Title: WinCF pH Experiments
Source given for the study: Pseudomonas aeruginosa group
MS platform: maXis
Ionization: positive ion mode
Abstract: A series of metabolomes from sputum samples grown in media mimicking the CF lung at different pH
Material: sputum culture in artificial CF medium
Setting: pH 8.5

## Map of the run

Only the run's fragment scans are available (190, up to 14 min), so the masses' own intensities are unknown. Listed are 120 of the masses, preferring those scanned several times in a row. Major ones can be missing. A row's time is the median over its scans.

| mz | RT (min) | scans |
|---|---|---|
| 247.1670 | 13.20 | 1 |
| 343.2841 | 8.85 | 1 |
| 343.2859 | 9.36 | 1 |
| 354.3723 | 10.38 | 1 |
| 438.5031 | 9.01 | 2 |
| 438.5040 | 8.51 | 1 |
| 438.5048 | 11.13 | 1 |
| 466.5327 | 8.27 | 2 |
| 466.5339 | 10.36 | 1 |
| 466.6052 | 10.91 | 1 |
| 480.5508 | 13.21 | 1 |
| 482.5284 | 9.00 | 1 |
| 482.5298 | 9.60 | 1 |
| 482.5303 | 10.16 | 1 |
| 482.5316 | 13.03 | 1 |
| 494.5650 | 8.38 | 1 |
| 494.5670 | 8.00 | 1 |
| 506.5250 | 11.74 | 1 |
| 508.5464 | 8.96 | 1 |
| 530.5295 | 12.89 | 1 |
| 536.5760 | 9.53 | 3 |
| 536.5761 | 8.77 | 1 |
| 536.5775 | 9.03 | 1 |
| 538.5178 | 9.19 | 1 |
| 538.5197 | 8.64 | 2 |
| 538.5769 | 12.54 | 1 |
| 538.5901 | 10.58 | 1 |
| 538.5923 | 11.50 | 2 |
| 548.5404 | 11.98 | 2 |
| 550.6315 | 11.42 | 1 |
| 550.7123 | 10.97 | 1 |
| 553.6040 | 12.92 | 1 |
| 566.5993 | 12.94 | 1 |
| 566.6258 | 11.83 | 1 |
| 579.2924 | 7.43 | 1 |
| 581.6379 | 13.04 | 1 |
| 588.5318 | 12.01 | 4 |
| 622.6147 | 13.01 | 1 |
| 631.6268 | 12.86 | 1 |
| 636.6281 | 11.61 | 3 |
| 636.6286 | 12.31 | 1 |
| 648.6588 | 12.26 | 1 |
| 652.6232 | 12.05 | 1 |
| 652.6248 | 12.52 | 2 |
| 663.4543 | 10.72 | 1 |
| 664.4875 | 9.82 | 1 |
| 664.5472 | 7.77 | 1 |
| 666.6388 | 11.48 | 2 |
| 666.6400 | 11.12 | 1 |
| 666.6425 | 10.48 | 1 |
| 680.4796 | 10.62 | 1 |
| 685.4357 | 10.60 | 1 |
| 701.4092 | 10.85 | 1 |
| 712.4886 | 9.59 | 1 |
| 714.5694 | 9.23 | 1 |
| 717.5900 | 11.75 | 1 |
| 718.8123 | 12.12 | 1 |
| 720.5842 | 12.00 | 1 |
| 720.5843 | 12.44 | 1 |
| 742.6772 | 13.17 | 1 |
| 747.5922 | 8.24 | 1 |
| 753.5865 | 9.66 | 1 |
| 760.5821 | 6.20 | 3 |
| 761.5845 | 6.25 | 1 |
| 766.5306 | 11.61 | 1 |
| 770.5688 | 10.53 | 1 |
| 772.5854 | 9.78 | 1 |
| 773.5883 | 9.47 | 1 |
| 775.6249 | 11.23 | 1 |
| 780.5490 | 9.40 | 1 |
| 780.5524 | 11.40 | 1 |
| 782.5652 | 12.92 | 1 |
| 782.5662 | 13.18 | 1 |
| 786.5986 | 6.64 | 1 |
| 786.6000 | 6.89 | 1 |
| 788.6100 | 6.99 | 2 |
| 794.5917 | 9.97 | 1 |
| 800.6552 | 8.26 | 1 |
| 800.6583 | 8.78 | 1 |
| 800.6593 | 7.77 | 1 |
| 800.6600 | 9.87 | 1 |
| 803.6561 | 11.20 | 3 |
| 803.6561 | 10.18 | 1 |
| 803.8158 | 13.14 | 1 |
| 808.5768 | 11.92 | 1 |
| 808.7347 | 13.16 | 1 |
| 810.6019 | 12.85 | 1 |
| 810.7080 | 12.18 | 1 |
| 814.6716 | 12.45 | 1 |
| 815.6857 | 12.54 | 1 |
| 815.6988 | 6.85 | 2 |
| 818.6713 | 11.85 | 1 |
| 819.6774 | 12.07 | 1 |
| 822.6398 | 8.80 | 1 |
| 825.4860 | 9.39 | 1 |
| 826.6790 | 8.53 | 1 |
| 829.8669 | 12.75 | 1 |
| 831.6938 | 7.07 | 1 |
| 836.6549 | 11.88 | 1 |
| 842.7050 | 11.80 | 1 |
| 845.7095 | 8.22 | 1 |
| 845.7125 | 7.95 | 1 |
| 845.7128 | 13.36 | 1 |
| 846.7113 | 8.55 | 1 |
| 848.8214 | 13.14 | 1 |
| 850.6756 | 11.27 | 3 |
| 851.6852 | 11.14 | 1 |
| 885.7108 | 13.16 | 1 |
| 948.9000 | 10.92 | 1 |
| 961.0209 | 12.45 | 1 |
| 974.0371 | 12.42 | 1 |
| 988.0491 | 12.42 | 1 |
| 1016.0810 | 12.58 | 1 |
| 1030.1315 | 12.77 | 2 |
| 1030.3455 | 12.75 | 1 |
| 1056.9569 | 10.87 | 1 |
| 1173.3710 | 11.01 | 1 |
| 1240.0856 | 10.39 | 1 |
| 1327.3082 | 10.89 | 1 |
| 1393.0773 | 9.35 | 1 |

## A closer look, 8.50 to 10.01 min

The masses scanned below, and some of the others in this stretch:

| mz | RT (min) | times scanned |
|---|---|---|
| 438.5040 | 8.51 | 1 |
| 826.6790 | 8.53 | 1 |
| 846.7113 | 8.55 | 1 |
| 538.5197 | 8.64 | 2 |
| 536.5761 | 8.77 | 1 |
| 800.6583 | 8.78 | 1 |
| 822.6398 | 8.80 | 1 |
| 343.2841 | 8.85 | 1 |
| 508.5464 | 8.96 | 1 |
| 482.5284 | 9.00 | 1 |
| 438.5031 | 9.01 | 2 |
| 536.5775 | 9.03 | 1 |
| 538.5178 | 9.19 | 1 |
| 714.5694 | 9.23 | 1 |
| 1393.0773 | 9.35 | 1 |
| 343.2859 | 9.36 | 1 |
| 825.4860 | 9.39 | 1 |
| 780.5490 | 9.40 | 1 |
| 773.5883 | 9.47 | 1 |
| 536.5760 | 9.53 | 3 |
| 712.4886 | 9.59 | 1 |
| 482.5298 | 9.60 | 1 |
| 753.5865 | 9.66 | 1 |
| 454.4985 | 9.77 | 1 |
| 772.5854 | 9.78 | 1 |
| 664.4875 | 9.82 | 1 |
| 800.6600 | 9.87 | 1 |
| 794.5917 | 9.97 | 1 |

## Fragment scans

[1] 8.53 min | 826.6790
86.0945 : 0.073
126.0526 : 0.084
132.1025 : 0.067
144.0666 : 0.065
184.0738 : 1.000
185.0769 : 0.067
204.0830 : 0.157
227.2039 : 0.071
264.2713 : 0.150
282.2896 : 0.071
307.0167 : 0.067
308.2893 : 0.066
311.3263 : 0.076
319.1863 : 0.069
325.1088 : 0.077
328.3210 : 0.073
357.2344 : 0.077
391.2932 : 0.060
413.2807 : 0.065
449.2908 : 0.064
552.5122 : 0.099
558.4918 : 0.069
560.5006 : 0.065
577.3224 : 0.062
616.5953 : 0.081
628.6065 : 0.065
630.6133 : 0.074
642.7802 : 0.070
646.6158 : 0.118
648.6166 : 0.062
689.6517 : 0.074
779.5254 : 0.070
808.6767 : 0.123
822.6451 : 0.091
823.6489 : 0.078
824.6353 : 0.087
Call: Best ion formula, uncertain: C47H93N3O6P+. Confidence 0.57.
Annotated peaks: 132.1025: C6H14NO2+; 282.2896: C17H36N3+; 328.3210: C20H42NO2+; 391.2932: C23H39N2O3+; 552.5122: C33H66N3O3+

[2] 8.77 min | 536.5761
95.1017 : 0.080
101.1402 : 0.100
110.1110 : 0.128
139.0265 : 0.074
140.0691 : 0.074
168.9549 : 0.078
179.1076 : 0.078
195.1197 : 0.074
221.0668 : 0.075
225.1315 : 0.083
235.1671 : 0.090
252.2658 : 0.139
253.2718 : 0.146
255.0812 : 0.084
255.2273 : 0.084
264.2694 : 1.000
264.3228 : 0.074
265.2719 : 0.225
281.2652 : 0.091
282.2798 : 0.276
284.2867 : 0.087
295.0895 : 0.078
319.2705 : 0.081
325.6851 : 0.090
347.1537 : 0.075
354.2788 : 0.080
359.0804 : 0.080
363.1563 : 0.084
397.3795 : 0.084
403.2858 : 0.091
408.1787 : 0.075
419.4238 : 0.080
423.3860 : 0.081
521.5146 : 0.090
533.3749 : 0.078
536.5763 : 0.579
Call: Best ion formula, uncertain: C36H74NO+. Confidence 0.55.
Annotated peaks: 264.2694: C18H34N+; 282.2798: C18H36NO+; 536.5763: precursor

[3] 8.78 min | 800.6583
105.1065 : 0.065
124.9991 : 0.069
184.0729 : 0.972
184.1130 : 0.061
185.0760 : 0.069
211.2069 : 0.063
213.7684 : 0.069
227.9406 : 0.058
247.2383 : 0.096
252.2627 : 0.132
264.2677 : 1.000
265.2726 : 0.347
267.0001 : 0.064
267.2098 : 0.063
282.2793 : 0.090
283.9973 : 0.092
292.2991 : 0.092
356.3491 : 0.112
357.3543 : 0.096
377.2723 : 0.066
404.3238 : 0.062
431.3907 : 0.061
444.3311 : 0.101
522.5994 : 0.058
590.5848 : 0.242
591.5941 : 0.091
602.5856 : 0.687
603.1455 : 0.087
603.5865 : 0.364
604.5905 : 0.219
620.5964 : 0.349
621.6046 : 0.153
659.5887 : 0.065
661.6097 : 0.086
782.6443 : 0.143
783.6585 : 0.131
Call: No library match. No formula scored well. Mass differences fit H2O to 782.6443, C6H12O6 to 620.5964.

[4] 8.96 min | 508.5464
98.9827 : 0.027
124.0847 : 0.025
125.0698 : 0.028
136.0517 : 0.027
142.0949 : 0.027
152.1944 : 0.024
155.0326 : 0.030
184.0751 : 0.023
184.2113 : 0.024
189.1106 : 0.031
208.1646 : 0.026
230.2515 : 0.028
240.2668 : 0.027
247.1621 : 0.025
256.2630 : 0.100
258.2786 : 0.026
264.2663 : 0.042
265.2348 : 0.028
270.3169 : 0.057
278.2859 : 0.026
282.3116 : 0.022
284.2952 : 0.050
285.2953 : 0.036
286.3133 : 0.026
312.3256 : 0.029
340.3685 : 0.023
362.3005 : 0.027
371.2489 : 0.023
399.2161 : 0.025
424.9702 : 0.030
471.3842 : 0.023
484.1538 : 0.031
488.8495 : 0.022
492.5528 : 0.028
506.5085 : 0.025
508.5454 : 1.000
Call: Best ion formula, uncertain: C34H70NO+.

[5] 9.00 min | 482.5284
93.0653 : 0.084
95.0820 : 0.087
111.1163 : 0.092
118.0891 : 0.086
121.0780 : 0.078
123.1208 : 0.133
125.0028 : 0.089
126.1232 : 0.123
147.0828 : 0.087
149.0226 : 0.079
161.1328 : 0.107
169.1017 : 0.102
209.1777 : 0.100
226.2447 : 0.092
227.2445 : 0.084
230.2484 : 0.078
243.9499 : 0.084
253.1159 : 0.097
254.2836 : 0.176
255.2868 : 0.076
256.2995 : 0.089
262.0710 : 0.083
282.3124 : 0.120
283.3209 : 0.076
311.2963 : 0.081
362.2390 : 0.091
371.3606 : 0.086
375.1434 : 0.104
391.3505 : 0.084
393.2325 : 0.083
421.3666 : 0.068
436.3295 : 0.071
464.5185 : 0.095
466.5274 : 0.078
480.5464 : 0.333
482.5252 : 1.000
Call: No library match. No formula scored well. Mass differences fit H2O to 464.5185. By mass alone: 169.1017 C13H13+, 161.1328 C12H17+, 111.1163 C8H15+.

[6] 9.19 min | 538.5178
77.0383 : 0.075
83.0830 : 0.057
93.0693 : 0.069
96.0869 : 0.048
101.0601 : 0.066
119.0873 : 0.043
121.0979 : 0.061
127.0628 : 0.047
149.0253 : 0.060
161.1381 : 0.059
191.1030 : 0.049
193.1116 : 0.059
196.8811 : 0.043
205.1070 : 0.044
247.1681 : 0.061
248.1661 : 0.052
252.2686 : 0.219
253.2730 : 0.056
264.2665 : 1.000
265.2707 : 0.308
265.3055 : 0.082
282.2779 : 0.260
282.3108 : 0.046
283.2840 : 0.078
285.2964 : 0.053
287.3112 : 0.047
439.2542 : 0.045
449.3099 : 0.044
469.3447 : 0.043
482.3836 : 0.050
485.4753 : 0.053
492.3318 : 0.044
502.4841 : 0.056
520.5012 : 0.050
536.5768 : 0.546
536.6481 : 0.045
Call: Cer 18:1;O2/16:0, C34H67NO3, [M+H]+; ceramide by its class-specific fragments. Double-bond positions are not determined.
Annotated peaks: 77.0383: C6H5+; 93.0693: C7H9+; 101.0601: C5H9O2+; 252.2686: C17H34N+; 264.2665: C18H34N+; 282.2779: C18H36NO+

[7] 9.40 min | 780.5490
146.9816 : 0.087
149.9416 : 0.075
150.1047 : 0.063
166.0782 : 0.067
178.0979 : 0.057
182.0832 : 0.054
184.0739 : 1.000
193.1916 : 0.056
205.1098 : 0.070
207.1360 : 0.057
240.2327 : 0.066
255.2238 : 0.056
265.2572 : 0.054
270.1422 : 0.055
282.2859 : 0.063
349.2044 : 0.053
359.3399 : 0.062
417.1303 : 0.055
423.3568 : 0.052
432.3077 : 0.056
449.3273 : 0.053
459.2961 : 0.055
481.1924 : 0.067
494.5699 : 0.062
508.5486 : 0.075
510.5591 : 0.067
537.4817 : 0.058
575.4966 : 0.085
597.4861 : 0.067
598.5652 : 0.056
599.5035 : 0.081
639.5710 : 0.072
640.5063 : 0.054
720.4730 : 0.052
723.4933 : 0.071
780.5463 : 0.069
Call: Tentatively the lipid PC 36:5 (C44H78NO8P, [M+H]+). Confidence 0.57.
Annotated peaks: 240.2327: C15H30NO+; 423.3568: C23H52O4P+; 449.3273: C27H45O5+; 510.5591: C34H72NO+; 599.5035: C39H67O4+; 639.5710: C43H75O3+; 640.5063: C37H71NO5P+; 723.4933: C41H72O8P+; 780.5463: precursor

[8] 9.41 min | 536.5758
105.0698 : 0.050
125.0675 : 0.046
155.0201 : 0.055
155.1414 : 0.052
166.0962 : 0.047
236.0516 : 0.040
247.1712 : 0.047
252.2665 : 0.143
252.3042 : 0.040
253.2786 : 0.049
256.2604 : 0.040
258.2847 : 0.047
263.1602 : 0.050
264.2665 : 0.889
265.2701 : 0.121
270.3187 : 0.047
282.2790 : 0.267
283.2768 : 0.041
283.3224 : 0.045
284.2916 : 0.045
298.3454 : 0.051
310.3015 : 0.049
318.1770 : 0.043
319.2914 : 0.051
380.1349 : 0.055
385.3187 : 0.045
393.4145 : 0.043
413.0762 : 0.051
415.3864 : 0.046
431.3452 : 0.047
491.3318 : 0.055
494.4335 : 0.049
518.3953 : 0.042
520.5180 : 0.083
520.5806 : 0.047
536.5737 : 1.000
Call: Best ion formula, uncertain: C36H74NO+. Confidence 0.60.
Annotated peaks: 264.2665: C18H34N+; 282.2790: C18H36NO+; 298.3454: C20H44N+; 536.5737: precursor

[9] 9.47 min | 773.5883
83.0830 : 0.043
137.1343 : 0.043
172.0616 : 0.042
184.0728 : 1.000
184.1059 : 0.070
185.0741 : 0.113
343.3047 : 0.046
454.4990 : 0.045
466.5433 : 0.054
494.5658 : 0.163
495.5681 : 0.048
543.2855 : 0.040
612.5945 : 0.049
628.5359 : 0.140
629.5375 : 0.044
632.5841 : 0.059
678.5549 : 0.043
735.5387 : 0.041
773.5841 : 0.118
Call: Best ion formula, uncertain: C43H83NO8P+.

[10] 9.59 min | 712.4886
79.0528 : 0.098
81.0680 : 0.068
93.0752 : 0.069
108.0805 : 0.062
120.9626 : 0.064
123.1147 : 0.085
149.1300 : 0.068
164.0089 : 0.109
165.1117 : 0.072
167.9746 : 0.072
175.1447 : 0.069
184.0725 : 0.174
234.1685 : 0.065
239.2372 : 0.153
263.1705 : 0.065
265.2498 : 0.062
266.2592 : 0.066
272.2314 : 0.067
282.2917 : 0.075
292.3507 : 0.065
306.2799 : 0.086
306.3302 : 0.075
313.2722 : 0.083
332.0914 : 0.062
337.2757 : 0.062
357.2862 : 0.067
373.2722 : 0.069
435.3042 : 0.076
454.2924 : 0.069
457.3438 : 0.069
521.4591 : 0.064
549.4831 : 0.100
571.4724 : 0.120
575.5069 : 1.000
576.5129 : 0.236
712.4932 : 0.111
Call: Best ion formula, uncertain: C39H71NO8P+.

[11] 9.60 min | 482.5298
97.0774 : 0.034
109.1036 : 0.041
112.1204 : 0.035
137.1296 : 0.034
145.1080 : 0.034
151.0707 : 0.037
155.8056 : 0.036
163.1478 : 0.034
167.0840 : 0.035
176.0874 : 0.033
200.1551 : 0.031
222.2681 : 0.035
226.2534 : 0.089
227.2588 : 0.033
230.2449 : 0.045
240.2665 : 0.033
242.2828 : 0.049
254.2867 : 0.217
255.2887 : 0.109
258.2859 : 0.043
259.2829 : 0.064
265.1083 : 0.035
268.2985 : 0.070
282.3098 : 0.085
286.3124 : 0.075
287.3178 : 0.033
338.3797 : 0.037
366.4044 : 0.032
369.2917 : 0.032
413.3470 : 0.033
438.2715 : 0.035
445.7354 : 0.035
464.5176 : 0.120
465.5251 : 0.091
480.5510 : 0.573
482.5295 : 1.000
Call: The ion is C32H68NO+. This scan alone may not settle the call.

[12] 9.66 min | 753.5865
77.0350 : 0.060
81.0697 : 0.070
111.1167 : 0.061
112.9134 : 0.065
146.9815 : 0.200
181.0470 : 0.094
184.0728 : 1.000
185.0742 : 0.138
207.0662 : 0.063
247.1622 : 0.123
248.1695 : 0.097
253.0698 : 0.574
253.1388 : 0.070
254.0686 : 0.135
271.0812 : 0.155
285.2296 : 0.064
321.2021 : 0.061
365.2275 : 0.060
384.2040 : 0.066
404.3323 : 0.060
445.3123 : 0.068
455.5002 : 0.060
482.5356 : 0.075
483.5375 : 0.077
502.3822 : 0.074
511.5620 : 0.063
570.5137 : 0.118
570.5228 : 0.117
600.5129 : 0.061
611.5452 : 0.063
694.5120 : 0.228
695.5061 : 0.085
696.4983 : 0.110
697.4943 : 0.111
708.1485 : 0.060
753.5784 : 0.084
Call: Best ion formula, uncertain: C41H83N2NaO6P+. This ion alone may not settle the call. Confidence 0.90.
Annotated peaks: 81.0697: C6H9+; 111.1167: C8H15+; 146.9815: C2H5NaO4P+; 271.0812: C9H17N2NaO4P+; 404.3323: C29H42N+; 694.5120: C38H74NNaO6P+; 695.5061: C37H73N2NaO6P+; 753.5784: precursor

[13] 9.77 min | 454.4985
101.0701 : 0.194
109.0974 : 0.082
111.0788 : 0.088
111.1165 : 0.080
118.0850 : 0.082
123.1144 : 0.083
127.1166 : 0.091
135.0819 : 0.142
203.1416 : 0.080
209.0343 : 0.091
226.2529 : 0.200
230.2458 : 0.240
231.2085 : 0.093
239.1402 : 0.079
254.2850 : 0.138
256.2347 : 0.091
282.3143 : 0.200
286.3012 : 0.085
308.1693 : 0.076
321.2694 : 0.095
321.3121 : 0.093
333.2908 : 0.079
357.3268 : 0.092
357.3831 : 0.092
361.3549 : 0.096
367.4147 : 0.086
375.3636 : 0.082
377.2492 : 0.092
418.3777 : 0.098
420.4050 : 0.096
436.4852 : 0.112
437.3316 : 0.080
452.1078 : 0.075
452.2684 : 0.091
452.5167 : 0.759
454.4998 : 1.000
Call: Best ion formula, uncertain: C30H64NO+.

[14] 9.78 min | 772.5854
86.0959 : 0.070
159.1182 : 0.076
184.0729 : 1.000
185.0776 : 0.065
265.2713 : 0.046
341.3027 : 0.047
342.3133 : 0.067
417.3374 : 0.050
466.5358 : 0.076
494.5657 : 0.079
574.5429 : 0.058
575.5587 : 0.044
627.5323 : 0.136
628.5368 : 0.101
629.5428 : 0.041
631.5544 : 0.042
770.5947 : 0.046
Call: Best ion formula, uncertain: C43H83NO8P+. Confidence 0.89. Likely class: Glycerophospholipids.
Annotated peaks: 86.0959: C5H12N+; 341.3027: C21H41O3+; 342.3133: C24H40N+; 417.3374: C27H45O3+; 466.5358: C32H68N+; 494.5657: C34H72N+; 574.5429: C34H72NO5+; 627.5323: C41H71O4+

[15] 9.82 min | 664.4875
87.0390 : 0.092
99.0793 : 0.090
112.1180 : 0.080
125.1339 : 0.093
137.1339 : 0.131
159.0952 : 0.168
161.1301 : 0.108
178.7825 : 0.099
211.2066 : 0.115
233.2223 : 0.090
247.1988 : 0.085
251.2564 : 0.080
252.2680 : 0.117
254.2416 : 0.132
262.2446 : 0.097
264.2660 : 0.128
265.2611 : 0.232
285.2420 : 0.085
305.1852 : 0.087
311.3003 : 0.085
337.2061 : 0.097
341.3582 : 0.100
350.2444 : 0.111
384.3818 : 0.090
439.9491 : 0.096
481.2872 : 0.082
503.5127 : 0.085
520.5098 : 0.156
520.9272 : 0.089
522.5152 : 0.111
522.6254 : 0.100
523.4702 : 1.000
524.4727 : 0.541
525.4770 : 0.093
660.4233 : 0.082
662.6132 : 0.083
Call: [M+H]+ of PE 30:0, C35H70NO8P (rule-based lipid annotation).
Annotated peaks: 99.0793: C6H11O+; 211.2066: C14H27O+; 252.2680: C17H34N+; 285.2420: C17H33O3+; 305.1852: C15H30O4P+; 350.2444: C17H37NO4P+; 384.3818: C24H50NO2+; 520.5098: C34H66NO2+; 523.4702: C33H63O4+

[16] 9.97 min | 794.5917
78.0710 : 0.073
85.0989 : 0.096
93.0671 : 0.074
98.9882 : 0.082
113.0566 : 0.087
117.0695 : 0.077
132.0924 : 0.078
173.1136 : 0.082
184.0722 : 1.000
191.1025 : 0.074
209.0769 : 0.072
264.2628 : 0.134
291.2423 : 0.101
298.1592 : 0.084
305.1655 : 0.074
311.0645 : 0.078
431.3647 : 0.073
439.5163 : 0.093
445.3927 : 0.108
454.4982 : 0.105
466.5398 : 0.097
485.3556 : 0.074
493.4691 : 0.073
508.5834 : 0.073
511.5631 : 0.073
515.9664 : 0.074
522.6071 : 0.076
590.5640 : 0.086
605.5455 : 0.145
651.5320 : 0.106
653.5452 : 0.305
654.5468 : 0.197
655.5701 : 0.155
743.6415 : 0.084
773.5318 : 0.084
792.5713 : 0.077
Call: Best ion formula, uncertain: C42H85NO10P+. Confidence 0.57.
Annotated peaks: 117.0695: C9H9+; 298.1592: C22H20N+; 454.4982: C30H64NO+; 508.5834: C35H74N+; 590.5640: C35H77NO3P+; 651.5320: C36H76O7P+; 653.5452: C36H78O7P+; 654.5468: C35H77NO7P+

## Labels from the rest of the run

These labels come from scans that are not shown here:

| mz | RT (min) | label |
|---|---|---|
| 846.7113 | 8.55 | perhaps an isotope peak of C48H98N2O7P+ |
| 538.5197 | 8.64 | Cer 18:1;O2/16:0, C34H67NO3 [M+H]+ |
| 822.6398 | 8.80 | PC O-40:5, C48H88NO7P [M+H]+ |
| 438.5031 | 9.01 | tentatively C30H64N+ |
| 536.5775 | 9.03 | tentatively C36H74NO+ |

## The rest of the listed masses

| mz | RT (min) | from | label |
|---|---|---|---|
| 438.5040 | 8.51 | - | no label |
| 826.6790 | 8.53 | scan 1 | tentatively C47H93N3O6P+ |
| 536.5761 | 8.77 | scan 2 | tentatively C36H74NO+ |
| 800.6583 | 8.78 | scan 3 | no label |
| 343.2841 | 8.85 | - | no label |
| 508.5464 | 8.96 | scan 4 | tentatively C34H70NO+ |
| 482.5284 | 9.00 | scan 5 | no label |
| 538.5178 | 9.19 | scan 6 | Cer 18:1;O2/16:0, C34H67NO3 [M+H]+ |
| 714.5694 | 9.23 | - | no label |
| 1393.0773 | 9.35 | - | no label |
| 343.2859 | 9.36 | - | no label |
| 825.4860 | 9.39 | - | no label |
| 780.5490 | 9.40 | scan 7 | tentatively PC 36:5, C44H78NO8P [M+H]+ |
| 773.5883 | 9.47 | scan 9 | perhaps an isotope peak of C43H83NO8P+ |
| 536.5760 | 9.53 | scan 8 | tentatively C36H74NO+ |
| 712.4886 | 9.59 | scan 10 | tentatively C39H71NO8P+ |
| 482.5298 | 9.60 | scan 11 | probably C32H68NO+ |
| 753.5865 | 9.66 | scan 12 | tentatively C41H83N2NaO6P+ |
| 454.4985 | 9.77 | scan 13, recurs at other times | tentatively C30H64NO+ (perhaps background, or a peak's tail) |
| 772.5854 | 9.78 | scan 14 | tentatively C43H83NO8P+ |
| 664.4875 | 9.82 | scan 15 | PE 30:0, C35H70NO8P [M+H]+ |
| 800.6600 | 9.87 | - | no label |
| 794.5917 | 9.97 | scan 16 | tentatively C42H85NO10P+ |